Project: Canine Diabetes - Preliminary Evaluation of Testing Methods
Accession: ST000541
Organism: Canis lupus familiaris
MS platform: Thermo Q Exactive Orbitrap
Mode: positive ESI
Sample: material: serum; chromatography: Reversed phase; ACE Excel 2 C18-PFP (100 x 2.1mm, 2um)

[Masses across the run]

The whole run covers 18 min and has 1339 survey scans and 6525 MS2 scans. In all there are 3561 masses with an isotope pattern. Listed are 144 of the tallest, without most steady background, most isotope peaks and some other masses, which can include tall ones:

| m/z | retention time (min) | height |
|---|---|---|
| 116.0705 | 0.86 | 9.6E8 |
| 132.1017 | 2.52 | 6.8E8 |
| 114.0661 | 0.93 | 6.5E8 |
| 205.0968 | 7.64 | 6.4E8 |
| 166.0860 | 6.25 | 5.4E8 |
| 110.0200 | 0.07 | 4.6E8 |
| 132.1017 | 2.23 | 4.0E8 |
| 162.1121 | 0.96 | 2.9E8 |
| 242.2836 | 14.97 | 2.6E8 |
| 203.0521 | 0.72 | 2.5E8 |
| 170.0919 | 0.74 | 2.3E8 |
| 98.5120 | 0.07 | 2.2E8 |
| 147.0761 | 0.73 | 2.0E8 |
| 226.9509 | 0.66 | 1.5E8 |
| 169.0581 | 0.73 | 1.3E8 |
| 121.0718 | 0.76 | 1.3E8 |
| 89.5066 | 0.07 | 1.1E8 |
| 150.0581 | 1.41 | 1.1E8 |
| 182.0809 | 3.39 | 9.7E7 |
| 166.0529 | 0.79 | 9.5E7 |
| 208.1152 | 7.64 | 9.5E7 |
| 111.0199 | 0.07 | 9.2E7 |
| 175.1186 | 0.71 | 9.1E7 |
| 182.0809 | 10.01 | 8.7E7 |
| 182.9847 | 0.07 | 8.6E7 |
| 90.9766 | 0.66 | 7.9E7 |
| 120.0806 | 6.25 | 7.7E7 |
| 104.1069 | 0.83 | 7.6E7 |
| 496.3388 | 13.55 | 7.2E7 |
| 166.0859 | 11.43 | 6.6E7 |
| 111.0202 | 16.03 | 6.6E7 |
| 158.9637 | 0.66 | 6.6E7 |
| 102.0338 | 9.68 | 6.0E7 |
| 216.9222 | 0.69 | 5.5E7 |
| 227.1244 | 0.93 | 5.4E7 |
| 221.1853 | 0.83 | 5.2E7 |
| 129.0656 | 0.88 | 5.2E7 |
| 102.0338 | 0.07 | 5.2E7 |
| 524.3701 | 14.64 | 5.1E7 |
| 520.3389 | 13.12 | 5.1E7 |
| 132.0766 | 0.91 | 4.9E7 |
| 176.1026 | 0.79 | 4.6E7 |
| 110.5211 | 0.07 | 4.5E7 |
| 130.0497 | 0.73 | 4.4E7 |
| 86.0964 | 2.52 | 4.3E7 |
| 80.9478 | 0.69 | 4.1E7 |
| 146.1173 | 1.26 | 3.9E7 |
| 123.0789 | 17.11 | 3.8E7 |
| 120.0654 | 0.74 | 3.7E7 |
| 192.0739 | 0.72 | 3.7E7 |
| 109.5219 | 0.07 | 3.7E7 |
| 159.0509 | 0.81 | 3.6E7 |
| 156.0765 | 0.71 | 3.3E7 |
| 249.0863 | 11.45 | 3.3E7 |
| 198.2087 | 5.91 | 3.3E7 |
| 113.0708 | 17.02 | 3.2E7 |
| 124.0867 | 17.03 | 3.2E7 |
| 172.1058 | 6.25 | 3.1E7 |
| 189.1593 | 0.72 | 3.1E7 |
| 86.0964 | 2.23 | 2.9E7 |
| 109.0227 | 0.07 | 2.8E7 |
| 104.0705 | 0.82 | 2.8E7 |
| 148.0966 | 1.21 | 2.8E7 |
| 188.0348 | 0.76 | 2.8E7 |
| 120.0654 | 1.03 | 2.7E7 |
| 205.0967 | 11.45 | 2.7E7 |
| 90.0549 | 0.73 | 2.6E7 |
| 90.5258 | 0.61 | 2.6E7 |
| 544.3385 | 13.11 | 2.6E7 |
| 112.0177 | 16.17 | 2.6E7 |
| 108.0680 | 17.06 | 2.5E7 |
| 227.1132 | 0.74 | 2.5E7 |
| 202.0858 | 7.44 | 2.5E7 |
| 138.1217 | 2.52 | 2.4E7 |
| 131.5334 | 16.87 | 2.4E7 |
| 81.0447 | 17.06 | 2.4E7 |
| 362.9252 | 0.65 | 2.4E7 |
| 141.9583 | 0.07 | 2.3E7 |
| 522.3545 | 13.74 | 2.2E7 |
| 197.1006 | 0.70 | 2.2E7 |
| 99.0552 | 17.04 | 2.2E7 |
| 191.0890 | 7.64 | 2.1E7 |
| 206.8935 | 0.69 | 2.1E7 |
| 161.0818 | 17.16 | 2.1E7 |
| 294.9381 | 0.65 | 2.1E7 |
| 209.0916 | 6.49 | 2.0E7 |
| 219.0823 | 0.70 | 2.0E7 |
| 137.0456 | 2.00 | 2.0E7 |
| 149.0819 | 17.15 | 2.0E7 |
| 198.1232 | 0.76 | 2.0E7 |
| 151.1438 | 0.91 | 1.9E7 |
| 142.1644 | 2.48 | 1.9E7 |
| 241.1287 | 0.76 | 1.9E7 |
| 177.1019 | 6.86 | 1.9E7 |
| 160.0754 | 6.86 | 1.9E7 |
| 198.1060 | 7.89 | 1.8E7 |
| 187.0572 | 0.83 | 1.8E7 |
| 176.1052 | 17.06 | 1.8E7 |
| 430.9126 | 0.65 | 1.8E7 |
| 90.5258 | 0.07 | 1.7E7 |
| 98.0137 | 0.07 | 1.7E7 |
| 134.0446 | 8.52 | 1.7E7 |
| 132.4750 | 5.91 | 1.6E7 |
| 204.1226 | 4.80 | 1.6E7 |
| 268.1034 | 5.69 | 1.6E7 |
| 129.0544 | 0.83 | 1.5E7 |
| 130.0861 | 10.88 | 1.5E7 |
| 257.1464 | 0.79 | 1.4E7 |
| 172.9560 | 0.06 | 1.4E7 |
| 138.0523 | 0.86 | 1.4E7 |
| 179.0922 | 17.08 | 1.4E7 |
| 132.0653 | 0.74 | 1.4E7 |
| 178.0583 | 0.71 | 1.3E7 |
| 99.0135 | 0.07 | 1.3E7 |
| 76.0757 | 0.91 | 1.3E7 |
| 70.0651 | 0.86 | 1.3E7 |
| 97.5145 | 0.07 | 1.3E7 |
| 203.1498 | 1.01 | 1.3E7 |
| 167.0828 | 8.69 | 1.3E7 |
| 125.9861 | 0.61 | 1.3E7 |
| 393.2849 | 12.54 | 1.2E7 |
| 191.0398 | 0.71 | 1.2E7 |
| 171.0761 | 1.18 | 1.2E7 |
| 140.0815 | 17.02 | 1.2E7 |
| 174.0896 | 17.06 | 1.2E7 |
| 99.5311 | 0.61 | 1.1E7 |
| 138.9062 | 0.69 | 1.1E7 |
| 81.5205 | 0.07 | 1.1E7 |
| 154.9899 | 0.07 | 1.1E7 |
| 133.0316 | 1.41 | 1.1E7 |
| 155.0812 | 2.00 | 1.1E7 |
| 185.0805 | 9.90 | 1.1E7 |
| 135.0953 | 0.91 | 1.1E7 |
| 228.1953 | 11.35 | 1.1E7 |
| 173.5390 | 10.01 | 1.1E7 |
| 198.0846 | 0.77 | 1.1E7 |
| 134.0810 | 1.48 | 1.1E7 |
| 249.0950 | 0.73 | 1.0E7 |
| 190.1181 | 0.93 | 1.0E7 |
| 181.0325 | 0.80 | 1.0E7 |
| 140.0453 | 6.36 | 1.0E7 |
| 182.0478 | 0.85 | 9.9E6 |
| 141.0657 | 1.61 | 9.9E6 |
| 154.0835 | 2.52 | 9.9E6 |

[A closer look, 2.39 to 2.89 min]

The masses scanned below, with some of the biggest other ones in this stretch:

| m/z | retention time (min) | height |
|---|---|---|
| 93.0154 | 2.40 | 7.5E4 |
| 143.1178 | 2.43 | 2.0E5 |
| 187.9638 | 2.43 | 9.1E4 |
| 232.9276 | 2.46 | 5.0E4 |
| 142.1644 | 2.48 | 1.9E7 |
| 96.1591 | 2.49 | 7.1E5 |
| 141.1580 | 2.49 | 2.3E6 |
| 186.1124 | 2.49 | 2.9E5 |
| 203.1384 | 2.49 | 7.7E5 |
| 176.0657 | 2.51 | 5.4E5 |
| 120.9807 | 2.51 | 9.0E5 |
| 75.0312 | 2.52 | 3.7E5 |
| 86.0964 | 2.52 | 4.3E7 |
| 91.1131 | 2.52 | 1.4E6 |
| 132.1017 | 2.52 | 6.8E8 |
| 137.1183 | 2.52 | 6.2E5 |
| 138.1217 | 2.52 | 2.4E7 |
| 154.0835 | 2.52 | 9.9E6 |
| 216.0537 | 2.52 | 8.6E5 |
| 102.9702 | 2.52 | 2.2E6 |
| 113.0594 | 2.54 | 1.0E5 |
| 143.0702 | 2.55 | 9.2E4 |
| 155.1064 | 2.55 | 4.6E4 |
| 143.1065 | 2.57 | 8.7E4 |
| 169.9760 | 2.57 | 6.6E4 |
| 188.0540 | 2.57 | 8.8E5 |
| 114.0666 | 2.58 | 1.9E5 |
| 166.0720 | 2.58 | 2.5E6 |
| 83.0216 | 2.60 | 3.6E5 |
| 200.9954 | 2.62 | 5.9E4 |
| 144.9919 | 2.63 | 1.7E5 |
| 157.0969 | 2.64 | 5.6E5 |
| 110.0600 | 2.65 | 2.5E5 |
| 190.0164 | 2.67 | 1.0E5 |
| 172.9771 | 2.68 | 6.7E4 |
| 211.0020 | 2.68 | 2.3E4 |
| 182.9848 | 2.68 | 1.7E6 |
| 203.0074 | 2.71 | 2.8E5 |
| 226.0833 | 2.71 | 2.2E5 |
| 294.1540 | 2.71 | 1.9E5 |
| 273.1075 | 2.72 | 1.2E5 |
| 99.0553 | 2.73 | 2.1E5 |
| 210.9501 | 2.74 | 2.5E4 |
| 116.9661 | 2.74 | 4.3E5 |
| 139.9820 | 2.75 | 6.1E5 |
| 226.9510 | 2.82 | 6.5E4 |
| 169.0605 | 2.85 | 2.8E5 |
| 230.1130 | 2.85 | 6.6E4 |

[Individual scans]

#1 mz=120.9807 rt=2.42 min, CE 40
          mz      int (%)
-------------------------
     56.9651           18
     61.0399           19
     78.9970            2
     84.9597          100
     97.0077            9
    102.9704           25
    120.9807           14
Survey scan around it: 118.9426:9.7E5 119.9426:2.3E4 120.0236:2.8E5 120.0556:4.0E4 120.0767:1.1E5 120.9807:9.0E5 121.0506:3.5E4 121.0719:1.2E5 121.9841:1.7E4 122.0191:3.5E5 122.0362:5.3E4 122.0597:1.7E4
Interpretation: Reads as inorganic or metal-containing ion.

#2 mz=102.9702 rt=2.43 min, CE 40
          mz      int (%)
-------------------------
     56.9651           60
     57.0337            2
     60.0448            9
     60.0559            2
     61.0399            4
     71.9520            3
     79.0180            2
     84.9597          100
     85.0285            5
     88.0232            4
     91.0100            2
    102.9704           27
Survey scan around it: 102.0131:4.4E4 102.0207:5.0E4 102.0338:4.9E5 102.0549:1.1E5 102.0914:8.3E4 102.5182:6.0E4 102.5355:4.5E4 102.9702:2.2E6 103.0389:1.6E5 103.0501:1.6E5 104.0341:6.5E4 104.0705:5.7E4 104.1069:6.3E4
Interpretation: Precursor loses H2O to 84.9597, CH2O2 to 56.9651. No confident formula. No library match.

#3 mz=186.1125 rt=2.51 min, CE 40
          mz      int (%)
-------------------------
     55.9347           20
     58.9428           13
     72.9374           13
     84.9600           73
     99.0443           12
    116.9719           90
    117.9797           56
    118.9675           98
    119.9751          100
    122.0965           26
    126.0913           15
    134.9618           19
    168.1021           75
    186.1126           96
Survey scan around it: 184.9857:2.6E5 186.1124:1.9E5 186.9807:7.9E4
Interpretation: Precursor loses H2O to 168.1021, C2H4O2 to 126.0913, CH2O2 + H2O to 122.0965. No confident formula. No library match.

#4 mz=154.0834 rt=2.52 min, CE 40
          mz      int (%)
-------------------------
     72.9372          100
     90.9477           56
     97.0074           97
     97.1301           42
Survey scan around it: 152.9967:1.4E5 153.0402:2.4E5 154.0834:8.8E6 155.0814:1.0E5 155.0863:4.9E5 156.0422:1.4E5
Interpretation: Composition C6H13NNaO2+; not identified further. This ion alone may not settle the call. Much of the strong signal is not assigned to this ion.

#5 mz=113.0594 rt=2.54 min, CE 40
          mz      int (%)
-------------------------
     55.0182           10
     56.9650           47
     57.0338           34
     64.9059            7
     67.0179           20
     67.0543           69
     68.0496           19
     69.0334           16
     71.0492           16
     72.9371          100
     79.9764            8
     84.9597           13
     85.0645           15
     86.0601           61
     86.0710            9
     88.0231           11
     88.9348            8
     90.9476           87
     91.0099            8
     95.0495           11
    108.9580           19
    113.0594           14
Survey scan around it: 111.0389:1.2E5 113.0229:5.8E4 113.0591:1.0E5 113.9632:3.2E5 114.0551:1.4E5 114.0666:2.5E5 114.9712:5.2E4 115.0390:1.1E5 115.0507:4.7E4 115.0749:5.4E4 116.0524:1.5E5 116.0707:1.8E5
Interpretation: C6H9O2+; most likely C6H8O2 as [M+H]+. No structure assigned.

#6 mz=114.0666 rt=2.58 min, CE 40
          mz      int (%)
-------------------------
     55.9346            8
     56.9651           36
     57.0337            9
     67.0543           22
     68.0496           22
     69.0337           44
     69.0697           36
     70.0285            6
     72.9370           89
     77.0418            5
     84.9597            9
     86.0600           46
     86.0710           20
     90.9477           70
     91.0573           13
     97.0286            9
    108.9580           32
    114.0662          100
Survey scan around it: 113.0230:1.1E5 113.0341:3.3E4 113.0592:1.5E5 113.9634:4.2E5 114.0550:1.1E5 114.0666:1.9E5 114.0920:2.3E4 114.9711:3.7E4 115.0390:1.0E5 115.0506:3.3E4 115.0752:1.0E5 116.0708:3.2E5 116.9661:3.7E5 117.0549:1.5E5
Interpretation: No confident formula. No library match. The spectrum may be mixed.

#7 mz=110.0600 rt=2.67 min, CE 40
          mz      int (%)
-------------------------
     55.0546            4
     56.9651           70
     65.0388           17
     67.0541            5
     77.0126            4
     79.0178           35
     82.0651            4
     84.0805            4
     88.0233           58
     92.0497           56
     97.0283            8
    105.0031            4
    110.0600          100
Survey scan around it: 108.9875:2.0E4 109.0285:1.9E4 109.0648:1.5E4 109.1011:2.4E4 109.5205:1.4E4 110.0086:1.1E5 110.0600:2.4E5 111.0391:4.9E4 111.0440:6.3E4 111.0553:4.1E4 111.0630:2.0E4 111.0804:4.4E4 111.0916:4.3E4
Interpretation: C6H8NO+; most likely C6H7NO as [M+H]+. No structure assigned.

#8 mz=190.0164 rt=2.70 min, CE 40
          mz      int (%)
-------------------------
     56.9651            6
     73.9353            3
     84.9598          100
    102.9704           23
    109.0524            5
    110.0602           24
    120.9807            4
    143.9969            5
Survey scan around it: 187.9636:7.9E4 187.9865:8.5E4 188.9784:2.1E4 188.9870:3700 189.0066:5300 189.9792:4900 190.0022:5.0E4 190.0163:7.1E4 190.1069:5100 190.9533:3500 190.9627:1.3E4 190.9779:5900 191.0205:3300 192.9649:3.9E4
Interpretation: Reads as inorganic or metal-containing ion.

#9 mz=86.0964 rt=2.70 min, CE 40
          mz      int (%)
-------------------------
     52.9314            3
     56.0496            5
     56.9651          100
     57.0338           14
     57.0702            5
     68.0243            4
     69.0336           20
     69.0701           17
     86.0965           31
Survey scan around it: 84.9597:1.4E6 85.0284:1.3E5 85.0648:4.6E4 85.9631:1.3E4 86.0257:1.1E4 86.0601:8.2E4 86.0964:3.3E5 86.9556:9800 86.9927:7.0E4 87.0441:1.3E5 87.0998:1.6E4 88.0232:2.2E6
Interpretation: Composition C5H12N+; not identified further. This scan alone may not settle the call.

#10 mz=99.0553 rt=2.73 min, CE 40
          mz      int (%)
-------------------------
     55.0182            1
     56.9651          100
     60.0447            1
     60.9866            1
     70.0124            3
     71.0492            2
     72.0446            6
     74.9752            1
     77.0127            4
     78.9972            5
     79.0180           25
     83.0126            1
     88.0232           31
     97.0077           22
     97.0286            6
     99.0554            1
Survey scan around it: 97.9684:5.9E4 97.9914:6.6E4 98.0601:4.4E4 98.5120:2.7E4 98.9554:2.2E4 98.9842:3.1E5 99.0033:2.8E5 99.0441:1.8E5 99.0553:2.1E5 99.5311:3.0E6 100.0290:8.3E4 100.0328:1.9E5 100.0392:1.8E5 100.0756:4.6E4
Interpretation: Tentative composition C4H7N2O+. The call may need more than this one scan. Much of the strong signal is not assigned to this ion. The spectrum may be mixed.

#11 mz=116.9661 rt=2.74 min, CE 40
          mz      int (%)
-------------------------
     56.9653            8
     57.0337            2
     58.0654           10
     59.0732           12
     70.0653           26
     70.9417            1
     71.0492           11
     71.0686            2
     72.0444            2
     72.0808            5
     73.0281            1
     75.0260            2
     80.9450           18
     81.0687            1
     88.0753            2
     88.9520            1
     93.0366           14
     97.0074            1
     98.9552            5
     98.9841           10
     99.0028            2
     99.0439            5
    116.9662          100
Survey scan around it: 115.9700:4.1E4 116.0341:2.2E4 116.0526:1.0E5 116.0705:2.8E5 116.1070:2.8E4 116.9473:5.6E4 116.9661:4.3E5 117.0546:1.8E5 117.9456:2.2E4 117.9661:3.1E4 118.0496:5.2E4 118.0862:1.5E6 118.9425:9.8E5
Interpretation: Reads as inorganic or metal-containing ion. This scan alone may not settle the call.

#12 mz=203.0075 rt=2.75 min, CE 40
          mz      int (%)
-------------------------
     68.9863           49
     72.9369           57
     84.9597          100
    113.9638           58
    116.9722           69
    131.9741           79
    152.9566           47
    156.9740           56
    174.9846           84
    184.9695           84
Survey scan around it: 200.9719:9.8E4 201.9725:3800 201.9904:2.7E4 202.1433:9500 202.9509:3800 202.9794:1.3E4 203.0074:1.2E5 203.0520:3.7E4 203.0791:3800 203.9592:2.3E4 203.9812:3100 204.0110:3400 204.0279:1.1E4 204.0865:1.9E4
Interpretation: Reads as inorganic or metal-containing ion.

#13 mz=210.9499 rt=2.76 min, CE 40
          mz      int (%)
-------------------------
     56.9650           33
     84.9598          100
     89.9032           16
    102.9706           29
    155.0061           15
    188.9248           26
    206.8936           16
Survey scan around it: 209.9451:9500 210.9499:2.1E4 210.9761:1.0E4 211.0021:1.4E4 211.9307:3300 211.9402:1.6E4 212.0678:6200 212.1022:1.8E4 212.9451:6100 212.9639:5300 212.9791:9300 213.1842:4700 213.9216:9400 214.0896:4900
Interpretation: Reads as inorganic or metal-containing ion. The spectrum may be mixed.

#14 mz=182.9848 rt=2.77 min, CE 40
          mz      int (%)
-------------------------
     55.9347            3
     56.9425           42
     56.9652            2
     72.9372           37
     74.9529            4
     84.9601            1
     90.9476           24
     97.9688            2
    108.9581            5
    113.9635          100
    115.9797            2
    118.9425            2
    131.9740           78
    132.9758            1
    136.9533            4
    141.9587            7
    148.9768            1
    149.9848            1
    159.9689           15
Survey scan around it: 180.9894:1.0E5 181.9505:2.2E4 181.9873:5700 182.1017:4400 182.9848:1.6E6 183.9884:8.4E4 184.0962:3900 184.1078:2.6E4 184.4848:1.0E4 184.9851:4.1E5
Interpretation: Reads as inorganic or metal-containing ion.

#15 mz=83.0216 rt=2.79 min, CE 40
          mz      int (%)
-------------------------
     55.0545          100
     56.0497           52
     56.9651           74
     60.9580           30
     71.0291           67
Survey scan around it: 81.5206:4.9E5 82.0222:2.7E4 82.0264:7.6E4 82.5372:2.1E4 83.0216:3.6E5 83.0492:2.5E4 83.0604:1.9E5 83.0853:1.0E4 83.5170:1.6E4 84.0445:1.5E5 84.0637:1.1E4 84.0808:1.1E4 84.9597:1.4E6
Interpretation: Tentative composition CH4N2NaO+. Much of the strong signal is not assigned to this ion.

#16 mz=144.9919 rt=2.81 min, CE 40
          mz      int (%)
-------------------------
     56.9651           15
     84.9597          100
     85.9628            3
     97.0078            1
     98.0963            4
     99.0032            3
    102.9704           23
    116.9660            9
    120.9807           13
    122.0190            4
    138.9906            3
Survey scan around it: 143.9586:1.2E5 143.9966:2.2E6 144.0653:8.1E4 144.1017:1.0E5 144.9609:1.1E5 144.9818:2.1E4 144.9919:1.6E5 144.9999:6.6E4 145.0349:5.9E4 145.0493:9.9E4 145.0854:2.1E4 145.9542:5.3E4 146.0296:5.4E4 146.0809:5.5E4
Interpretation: Reads as inorganic or metal-containing ion. The spectrum may be mixed.

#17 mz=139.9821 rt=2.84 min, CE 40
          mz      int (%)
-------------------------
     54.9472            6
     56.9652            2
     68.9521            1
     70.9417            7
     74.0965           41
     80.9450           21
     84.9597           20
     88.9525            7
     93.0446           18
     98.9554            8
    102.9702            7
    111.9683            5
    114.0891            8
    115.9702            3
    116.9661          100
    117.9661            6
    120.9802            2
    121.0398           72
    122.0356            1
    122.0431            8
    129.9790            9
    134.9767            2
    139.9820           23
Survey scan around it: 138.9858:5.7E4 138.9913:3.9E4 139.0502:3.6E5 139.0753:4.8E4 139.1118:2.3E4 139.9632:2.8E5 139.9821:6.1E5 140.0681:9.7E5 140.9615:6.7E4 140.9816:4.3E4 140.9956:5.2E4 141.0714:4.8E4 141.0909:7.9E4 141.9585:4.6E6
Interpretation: Reads as inorganic or metal-containing ion. This scan alone may not settle the call. The spectrum may be mixed.

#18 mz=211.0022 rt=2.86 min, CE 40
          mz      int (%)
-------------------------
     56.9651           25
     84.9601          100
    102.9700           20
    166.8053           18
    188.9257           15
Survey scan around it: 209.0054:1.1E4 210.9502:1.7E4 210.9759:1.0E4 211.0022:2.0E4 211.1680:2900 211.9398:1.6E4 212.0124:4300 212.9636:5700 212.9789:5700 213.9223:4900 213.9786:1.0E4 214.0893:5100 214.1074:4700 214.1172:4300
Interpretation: Reads as inorganic or metal-containing ion. The spectrum may be mixed.

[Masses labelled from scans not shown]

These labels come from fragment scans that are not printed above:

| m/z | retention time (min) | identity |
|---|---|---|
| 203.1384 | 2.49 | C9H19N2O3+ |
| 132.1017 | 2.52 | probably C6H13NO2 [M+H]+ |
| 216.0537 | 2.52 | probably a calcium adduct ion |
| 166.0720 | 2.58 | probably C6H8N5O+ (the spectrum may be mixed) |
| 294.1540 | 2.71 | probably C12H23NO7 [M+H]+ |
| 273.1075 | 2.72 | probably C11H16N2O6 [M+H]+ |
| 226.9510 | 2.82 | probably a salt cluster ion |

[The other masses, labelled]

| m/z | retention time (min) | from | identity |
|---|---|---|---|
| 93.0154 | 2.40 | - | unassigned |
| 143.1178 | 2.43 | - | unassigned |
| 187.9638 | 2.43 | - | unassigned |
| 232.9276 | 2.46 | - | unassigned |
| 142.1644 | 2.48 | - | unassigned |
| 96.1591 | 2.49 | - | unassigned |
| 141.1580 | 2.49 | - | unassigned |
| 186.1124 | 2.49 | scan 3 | unassigned |
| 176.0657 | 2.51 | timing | probably [M+2Na-H]+ of the molecule that gives 132.1017 (C6H13NO2) |
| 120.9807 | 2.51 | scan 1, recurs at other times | probably an inorganic or metal-containing ion (perhaps background, or a peak's tail) |
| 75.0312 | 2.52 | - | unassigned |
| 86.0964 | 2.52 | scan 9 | probably C5H12N+ |
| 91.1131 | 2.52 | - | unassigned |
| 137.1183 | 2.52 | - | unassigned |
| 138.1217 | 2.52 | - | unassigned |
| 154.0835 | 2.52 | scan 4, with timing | probably [M+Na]+ of the molecule that gives 132.1017 (C6H13NO2) |
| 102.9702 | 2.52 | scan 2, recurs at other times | unassigned (perhaps background, or a peak's tail) |
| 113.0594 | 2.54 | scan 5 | probably C6H8O2 [M+H]+ |
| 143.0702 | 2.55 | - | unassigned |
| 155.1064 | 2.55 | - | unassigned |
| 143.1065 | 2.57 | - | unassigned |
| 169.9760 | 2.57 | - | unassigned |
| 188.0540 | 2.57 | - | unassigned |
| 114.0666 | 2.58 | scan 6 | unassigned |
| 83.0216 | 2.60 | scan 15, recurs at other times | tentatively CH4N2NaO+ (the spectrum may be mixed) (perhaps background, or a peak's tail) |
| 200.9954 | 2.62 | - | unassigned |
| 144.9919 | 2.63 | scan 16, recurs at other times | probably an inorganic or metal-containing ion (perhaps background, or a peak's tail) |
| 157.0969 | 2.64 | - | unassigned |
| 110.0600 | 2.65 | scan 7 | probably C6H7NO [M+H]+ |
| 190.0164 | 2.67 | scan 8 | probably an inorganic or metal-containing ion |
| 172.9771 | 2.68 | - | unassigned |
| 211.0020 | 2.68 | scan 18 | probably an inorganic or metal-containing ion |
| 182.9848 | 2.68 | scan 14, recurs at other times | probably an inorganic or metal-containing ion (perhaps background, or a peak's tail) |
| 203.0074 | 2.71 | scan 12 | probably an inorganic or metal-containing ion |
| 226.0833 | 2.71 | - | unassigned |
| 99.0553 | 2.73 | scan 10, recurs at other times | tentatively C4H7N2O+ (the spectrum may be mixed) (perhaps background, or a peak's tail) |
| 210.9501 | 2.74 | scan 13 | probably an inorganic or metal-containing ion |
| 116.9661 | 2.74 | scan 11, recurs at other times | probably an inorganic or metal-containing ion (perhaps background, or a peak's tail) |
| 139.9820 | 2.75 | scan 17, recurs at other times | probably an inorganic or metal-containing ion (perhaps background, or a peak's tail) |
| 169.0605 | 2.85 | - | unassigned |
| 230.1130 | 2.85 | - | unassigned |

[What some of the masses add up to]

- At 2.52 min, 3 masses probably come from one molecule, C6H13NO2: 132.1017 [M+H]+, 154.0835 [M+Na]+ and 176.0657 [M+2Na-H]+.